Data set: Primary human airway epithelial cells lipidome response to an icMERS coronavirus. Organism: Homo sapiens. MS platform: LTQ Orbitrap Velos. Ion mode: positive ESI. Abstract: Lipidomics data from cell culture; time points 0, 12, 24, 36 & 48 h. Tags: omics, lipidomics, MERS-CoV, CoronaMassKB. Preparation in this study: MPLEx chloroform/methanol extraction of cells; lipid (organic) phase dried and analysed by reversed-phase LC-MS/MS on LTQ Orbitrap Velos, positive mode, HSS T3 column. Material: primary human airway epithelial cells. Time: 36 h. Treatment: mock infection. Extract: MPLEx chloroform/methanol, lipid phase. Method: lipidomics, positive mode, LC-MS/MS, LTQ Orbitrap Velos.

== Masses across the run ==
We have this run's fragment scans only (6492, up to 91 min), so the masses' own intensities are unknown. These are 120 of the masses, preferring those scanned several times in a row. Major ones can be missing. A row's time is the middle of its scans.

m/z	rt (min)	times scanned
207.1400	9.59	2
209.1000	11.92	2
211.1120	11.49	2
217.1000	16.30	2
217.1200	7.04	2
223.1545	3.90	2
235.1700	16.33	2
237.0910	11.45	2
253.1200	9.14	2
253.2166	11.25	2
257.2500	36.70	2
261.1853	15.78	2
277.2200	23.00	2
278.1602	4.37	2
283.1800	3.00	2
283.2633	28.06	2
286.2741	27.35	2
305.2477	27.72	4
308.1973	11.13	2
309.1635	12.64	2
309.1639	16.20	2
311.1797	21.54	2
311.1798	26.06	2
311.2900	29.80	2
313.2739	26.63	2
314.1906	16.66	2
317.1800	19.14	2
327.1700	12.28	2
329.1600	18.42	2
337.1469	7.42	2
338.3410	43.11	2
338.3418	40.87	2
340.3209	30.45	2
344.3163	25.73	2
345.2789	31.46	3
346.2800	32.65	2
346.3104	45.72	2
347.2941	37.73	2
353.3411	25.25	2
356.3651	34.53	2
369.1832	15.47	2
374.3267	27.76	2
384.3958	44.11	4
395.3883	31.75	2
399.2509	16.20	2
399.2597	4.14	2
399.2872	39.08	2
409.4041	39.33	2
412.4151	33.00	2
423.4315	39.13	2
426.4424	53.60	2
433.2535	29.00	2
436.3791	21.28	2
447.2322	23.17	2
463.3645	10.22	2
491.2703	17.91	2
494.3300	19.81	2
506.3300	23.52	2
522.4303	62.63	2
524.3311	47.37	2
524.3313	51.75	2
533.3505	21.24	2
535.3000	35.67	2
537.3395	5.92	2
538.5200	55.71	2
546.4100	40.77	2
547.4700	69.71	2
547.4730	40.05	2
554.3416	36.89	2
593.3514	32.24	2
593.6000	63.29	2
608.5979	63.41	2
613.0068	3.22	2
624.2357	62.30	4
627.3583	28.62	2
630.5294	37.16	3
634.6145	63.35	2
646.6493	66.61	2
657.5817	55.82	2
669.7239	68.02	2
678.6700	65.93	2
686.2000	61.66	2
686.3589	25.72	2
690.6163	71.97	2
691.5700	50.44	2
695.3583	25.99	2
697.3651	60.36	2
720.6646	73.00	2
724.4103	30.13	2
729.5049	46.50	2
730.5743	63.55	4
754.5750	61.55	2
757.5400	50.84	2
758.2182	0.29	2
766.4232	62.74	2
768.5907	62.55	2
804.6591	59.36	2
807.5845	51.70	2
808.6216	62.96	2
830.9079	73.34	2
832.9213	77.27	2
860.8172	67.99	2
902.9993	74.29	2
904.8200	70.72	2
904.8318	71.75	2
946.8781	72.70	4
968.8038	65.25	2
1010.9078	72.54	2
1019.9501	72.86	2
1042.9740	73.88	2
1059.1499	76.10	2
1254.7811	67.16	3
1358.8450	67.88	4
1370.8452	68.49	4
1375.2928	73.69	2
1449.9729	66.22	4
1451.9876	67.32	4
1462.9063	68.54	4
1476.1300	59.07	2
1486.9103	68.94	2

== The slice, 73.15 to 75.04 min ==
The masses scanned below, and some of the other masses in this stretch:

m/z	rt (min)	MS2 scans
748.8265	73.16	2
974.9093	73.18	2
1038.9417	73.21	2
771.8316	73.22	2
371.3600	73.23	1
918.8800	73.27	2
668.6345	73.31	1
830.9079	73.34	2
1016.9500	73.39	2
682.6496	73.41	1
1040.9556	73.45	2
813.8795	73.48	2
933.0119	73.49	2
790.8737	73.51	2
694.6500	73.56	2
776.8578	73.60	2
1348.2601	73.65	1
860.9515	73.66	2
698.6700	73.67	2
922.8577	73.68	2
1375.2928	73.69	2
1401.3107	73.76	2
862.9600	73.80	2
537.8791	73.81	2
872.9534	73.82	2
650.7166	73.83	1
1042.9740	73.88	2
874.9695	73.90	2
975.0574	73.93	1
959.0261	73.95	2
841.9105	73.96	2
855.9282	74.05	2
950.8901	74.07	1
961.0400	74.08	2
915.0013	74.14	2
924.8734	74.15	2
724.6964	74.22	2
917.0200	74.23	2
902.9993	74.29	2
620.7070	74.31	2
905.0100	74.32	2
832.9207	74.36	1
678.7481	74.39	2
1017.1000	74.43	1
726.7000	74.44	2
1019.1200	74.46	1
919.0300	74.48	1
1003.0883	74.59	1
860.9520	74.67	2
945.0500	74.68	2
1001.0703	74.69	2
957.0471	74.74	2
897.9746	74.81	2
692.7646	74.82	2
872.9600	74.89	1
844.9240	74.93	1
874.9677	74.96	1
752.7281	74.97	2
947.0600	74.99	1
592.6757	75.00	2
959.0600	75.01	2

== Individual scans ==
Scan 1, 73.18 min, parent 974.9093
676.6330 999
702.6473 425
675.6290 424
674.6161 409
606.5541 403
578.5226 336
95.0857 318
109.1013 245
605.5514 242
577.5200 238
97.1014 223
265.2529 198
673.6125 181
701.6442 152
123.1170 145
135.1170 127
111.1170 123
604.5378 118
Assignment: Lipid: TG 59:2 (C62H116O6, [M+NH4]+).
Assigned peaks: 95.0857: C7H11+; 97.1014: C7H13+; 109.1013: C8H13+; 111.1170: C8H15+; 123.1170: C9H15+; 135.1170: C10H15+; 265.2529: C18H33O+; 577.5200: C37H69O4+; 605.5514: C39H73O4+; 673.6125: C44H81O4+; 675.6290: C44H83O4+; 701.6442: C46H85O4+

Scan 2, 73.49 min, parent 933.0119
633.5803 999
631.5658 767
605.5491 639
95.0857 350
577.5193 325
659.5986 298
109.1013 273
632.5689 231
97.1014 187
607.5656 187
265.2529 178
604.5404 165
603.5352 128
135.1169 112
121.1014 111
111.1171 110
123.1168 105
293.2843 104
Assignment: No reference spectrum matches. Formula: undetermined. By mass alone: 135.1169 C10H15+, 123.1168 C9H15+, 121.1014 C9H13+, 111.1171 C8H15+, 109.1013 C8H13+, 97.1014 C7H13+, 95.0857 C7H11+.

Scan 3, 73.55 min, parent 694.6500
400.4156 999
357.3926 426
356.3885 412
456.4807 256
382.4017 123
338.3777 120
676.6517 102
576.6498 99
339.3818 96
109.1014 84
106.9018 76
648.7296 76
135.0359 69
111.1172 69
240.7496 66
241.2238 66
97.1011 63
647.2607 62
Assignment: Ion formula probably C47H84NO2+. Confidence 0.61.
Assigned peaks: 97.1011: C7H13+; 109.1014: C8H13+; 111.1172: C8H15+; 338.3777: C23H48N+; 356.3885: C23H50NO+; 400.4156: C25H54NO2+

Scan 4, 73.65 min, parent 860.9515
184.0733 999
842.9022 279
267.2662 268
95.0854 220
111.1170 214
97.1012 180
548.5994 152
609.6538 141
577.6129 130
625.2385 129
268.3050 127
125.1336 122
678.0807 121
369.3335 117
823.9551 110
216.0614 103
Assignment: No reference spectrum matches. Formula: undetermined. By mass alone: 111.1170 C8H15+, 97.1012 C7H13+, 95.0854 C7H11+.

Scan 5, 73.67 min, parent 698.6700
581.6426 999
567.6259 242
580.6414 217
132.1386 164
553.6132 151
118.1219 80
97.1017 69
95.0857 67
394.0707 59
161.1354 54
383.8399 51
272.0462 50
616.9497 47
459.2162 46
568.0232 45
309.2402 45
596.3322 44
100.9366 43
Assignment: Likely inorganic or metal-containing ion. Confidence 0.80.

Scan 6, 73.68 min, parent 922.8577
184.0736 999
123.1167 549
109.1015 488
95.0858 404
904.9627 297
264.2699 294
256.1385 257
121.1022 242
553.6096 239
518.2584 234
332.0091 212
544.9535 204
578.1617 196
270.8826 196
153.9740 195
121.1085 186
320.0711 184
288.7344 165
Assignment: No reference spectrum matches. Formula: undetermined. By mass alone: 123.1167 C9H15+, 109.1015 C8H13+, 95.0858 C7H11+.

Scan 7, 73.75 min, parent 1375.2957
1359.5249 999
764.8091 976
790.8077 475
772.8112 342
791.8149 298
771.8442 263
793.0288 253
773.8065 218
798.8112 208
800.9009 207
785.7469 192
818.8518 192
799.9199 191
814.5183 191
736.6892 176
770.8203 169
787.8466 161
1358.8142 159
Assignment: Ion formula probably C94H168NO4+. This ion alone may not settle the call. Much of the strong signal is not assigned to this ion.

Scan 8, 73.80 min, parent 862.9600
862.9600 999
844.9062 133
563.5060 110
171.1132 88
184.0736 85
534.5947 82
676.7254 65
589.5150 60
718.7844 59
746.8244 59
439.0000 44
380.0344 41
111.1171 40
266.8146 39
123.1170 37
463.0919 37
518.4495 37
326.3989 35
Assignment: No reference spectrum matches. Formula: undetermined. By mass alone: 171.1132 C8H15N2O2+, 123.1170 C9H15+, 111.1171 C8H15+.

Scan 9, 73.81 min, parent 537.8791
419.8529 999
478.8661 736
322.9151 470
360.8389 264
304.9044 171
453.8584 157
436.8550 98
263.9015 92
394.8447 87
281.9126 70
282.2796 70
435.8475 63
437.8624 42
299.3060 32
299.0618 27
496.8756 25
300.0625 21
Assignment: Likely inorganic or metal-containing ion. Confidence 0.80.

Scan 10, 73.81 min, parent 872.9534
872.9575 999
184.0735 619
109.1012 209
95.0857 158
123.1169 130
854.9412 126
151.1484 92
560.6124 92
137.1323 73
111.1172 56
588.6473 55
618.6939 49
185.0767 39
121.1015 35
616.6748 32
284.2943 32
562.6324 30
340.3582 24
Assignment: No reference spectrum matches. Formula: undetermined. Precursor loses H2O to 854.9412. By mass alone: 151.1484 C11H19+, 137.1323 C10H17+, 123.1169 C9H15+, 121.1015 C9H13+, 111.1172 C8H15+, 109.1012 C8H13+, 95.0857 C7H11+.

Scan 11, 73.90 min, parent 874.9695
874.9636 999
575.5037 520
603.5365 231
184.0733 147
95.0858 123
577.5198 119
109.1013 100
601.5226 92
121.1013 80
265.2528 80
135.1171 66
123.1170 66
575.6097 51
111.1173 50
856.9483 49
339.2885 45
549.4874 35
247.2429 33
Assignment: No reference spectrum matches. Formula: undetermined. By mass alone: 135.1171 C10H15+, 123.1170 C9H15+, 121.1013 C9H13+, 111.1173 C8H15+, 109.1013 C8H13+, 95.0858 C7H11+.

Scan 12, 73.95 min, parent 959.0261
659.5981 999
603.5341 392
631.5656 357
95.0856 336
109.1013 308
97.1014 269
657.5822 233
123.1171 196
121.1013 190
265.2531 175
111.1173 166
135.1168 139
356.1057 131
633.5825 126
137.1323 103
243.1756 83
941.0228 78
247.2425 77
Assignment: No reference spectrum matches. Formula: undetermined. By mass alone: 137.1323 C10H17+, 135.1168 C10H15+, 123.1171 C9H15+, 121.1013 C9H13+, 111.1173 C8H15+, 109.1013 C8H13+, 97.1014 C7H13+, 95.0856 C7H11+.

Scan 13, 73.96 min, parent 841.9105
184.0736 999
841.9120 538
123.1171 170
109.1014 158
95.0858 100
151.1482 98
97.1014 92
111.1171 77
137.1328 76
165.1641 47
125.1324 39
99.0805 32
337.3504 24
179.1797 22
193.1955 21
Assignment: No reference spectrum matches. Formula: undetermined. By mass alone: 151.1482 C11H19+, 137.1328 C10H17+, 123.1171 C9H15+, 111.1171 C8H15+, 109.1014 C8H13+, 97.1014 C7H13+, 95.0858 C7H11+.

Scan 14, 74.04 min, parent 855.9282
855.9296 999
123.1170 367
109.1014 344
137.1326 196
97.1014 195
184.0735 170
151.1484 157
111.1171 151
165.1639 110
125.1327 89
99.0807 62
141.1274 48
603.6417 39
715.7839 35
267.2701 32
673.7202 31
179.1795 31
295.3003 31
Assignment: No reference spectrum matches. Formula: undetermined. By mass alone: 165.1639 C12H21+, 151.1484 C11H19+, 137.1326 C10H17+, 125.1327 C9H17+, 123.1170 C9H15+, 111.1171 C8H15+, 109.1014 C8H13+, 99.0807 C6H11O+, 97.1014 C7H13+.

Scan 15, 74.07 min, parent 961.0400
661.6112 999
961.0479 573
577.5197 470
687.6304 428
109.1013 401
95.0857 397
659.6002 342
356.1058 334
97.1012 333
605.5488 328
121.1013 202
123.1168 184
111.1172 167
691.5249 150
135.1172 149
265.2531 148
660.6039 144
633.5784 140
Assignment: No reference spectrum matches. Formula: undetermined. By mass alone: 135.1172 C10H15+, 123.1168 C9H15+, 121.1013 C9H13+, 111.1172 C8H15+, 109.1013 C8H13+, 97.1012 C7H13+, 95.0857 C7H11+.

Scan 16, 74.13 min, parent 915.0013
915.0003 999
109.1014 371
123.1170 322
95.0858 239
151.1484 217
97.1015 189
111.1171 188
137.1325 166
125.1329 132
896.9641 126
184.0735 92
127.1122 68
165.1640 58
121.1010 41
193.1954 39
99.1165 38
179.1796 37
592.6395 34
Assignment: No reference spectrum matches. Formula: undetermined. By mass alone: 165.1640 C12H21+, 151.1484 C11H19+, 137.1325 C10H17+, 127.1122 C8H15O+, 125.1329 C9H17+, 123.1170 C9H15+, 121.1010 C9H13+, 111.1171 C8H15+, 109.1014 C8H13+, 99.1165 C7H15+, 97.1015 C7H13+, 95.0858 C7H11+.

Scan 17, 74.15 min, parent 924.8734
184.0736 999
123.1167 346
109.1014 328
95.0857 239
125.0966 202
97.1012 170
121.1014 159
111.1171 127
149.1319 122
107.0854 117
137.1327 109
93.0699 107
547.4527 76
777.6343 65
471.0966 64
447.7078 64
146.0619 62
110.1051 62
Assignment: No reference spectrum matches. Formula: undetermined. By mass alone: 149.1319 C11H17+, 137.1327 C10H17+, 125.0966 C8H13O+, 123.1167 C9H15+, 121.1014 C9H13+, 111.1171 C8H15+, 109.1014 C8H13+, 107.0854 C8H11+, 97.1012 C7H13+, 95.0857 C7H11+, 93.0699 C7H9+.

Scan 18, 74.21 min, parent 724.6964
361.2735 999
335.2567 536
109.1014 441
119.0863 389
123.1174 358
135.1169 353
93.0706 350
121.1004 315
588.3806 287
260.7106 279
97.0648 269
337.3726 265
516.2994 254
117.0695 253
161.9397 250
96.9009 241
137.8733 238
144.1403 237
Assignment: Ion formula probably C49H90NO2+.

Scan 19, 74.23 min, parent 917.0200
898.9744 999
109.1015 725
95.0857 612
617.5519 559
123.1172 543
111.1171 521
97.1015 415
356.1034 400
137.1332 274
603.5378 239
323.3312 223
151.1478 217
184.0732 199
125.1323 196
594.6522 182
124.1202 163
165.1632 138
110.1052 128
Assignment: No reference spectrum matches. Formula: undetermined. By mass alone: 165.1632 C12H21+, 151.1478 C11H19+, 137.1332 C10H17+, 125.1323 C9H17+, 123.1172 C9H15+, 111.1171 C8H15+, 109.1015 C8H13+, 97.1015 C7H13+, 95.0857 C7H11+.

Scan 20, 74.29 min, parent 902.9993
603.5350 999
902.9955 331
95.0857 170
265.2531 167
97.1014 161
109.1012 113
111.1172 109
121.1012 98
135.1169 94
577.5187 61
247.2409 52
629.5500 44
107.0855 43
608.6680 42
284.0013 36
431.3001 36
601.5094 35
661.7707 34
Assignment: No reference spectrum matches. Formula: undetermined. By mass alone: 135.1169 C10H15+, 121.1012 C9H13+, 111.1172 C8H15+, 109.1012 C8H13+, 97.1014 C7H13+, 95.0857 C7H11+.

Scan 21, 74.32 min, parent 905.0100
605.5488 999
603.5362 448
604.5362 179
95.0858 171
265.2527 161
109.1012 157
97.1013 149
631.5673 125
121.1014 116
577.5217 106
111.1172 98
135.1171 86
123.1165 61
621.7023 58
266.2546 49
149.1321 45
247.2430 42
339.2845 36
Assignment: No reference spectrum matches. Formula: undetermined. By mass alone: 135.1171 C10H15+, 123.1165 C9H15+, 121.1014 C9H13+, 111.1172 C8H15+, 109.1012 C8H13+, 97.1013 C7H13+, 95.0858 C7H11+.

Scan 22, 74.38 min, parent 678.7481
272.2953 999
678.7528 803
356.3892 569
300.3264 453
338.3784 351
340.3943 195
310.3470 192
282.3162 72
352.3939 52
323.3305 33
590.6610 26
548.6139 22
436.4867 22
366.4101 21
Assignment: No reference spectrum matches. Candidate ion formulas, none certain: C46H96NO+, score 0.61. Assuming C46H96NO+: assigned ions: 356.3892 C23H50NO+, 352.3939 C24H50N+, 340.3943 C23H50N+, 338.3784 C23H48N+, 310.3470 C21H44N+, 300.3264 C19H42NO+, 282.3162 C19H40N+, 272.2953 C17H38NO+.

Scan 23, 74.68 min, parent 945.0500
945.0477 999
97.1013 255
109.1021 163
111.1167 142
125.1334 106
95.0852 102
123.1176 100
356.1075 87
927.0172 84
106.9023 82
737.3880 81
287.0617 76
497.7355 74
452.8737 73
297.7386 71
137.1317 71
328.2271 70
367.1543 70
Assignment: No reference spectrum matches. Formula: undetermined. By mass alone: 125.1334 C9H17+, 123.1176 C9H15+, 111.1167 C8H15+, 109.1021 C8H13+, 97.1013 C7H13+, 95.0852 C7H11+.

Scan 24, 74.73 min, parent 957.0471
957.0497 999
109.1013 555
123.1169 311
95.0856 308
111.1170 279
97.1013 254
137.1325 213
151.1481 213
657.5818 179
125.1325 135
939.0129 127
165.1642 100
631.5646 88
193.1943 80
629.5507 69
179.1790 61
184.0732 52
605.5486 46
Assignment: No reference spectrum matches. Formula: undetermined. By mass alone: 165.1642 C12H21+, 151.1481 C11H19+, 137.1325 C10H17+, 125.1325 C9H17+, 123.1169 C9H15+, 111.1170 C8H15+, 109.1013 C8H13+, 97.1013 C7H13+, 95.0856 C7H11+.

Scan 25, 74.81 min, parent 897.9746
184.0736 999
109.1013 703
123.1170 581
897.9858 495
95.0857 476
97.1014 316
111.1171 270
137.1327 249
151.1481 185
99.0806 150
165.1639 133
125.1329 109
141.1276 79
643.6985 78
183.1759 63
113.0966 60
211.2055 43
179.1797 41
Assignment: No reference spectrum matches. Formula: undetermined. By mass alone: 165.1639 C12H21+, 151.1481 C11H19+, 141.1276 C9H17O+, 137.1327 C10H17+, 125.1329 C9H17+, 123.1170 C9H15+, 113.0966 C7H13O+, 111.1171 C8H15+, 109.1013 C8H13+, 99.0806 C6H11O+, 97.1014 C7H13+, 95.0857 C7H11+.

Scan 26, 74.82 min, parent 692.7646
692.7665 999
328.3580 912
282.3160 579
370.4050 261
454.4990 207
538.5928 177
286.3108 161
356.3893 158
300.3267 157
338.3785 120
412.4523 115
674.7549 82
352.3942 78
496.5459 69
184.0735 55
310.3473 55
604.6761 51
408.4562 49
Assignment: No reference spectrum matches. Candidate ion formulas, none certain: C47H98NO+, score 0.68. Assuming C47H98NO+: assigned ions: 674.7549 C47H96N+, 604.6761 C42H86N+, 538.5928 C36H76NO+, 496.5459 C33H70NO+, 454.4990 C30H64NO+, 412.4523 C27H58NO+, 408.4562 C28H58N+, 370.4050 C24H52NO+, 356.3893 C23H50NO+, 352.3942 C24H50N+, 338.3785 C23H48N+, 328.3580 C21H46NO+, 310.3473 C21H44N+, 300.3267 C19H42NO+, 286.3108 C18H40NO+, 282.3160 C19H40N+.

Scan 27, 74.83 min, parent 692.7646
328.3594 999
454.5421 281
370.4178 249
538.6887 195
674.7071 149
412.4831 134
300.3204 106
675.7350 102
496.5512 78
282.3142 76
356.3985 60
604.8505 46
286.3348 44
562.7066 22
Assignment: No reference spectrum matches. Candidate ion formulas, none certain: C47H98NO+, score 0.12.

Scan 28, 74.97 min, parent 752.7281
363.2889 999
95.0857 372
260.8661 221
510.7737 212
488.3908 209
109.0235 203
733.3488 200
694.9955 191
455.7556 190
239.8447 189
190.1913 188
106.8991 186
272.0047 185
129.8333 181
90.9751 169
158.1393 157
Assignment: Ion formula probably C51H94NO2+.

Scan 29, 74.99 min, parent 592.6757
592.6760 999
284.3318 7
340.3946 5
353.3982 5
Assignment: Ion formula C41H86N+; adduct and structure open. Confidence 0.94.
Assigned peaks: 284.3318: C19H42N+; 340.3946: C23H50N+; 592.6760: C41H86N+ precursor
Structure candidates, most likely first: butyl-methyl-dioctadecylazanium, CCCCCCCCCCCCCCCCCC[N+](C)(CCCC)CCCCCCCCCCCCCCCCCC as [M]+, p=14%; N-methyl-N-octadecyldocosan-1-amine, CCCCCCCCCCCCCCCCCCCCCCN(C)CCCCCCCCCCCCCCCCCC as [M+H]+, p=7%; N-methyl-N-octadecyl-4-octyltetradecan-1-amine, CCCCCCCCCCCCCCCCCCN(C)CCCC(CCCCCCCC)CCCCCCCCCC as [M+H]+, p=5%; other, p=74%

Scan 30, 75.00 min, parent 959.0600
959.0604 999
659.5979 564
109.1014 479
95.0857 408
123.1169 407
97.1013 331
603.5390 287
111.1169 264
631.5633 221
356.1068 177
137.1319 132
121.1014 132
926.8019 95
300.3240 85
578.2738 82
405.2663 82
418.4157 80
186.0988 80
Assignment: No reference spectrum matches. Formula: undetermined. By mass alone: 137.1319 C10H17+, 123.1169 C9H15+, 121.1014 C9H13+, 111.1169 C8H15+, 109.1014 C8H13+, 97.1013 C7H13+, 95.0857 C7H11+.

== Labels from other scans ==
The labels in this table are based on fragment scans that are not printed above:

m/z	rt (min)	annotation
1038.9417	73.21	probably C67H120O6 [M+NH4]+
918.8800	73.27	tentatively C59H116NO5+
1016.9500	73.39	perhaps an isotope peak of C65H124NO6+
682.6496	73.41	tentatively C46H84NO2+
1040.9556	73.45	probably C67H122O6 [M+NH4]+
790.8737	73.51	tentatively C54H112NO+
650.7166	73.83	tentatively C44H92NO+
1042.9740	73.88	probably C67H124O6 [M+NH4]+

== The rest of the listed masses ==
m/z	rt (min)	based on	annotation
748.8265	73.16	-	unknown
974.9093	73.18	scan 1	TG 59:2, C62H116O6 [M+NH4]+
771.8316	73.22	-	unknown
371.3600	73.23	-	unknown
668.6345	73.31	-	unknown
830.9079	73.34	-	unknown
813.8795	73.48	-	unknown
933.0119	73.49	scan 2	unknown
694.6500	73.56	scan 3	tentatively C47H84NO2+
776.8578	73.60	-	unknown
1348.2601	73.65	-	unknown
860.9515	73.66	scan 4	unknown
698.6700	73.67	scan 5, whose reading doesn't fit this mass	unknown
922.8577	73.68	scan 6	unknown
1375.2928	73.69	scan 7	tentatively C94H168NO4+ (the spectrum may be mixed)
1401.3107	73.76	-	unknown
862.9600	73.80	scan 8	unknown
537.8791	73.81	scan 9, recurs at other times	probably an inorganic or metal-containing ion (perhaps background, or a peak's tail)
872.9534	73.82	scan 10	unknown
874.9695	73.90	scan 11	unknown
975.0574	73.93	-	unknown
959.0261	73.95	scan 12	unknown
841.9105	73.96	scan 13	unknown
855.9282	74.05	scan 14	unknown
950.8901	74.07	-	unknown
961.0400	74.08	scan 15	unknown
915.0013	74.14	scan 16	unknown
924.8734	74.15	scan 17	unknown
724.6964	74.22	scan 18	tentatively C49H90NO2+
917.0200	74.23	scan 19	unknown
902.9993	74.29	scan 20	unknown
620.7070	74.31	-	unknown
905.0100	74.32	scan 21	unknown
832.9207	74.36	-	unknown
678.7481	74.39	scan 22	unknown
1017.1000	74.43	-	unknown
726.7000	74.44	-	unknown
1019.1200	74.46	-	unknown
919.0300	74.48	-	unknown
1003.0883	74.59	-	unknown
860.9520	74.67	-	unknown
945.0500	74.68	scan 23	unknown
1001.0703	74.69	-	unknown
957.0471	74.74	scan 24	unknown
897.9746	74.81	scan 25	unknown
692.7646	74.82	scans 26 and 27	unknown
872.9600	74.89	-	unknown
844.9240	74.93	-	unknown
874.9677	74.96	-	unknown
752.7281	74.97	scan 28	tentatively C51H94NO2+
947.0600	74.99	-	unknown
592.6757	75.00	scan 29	C41H86N+
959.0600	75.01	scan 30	unknown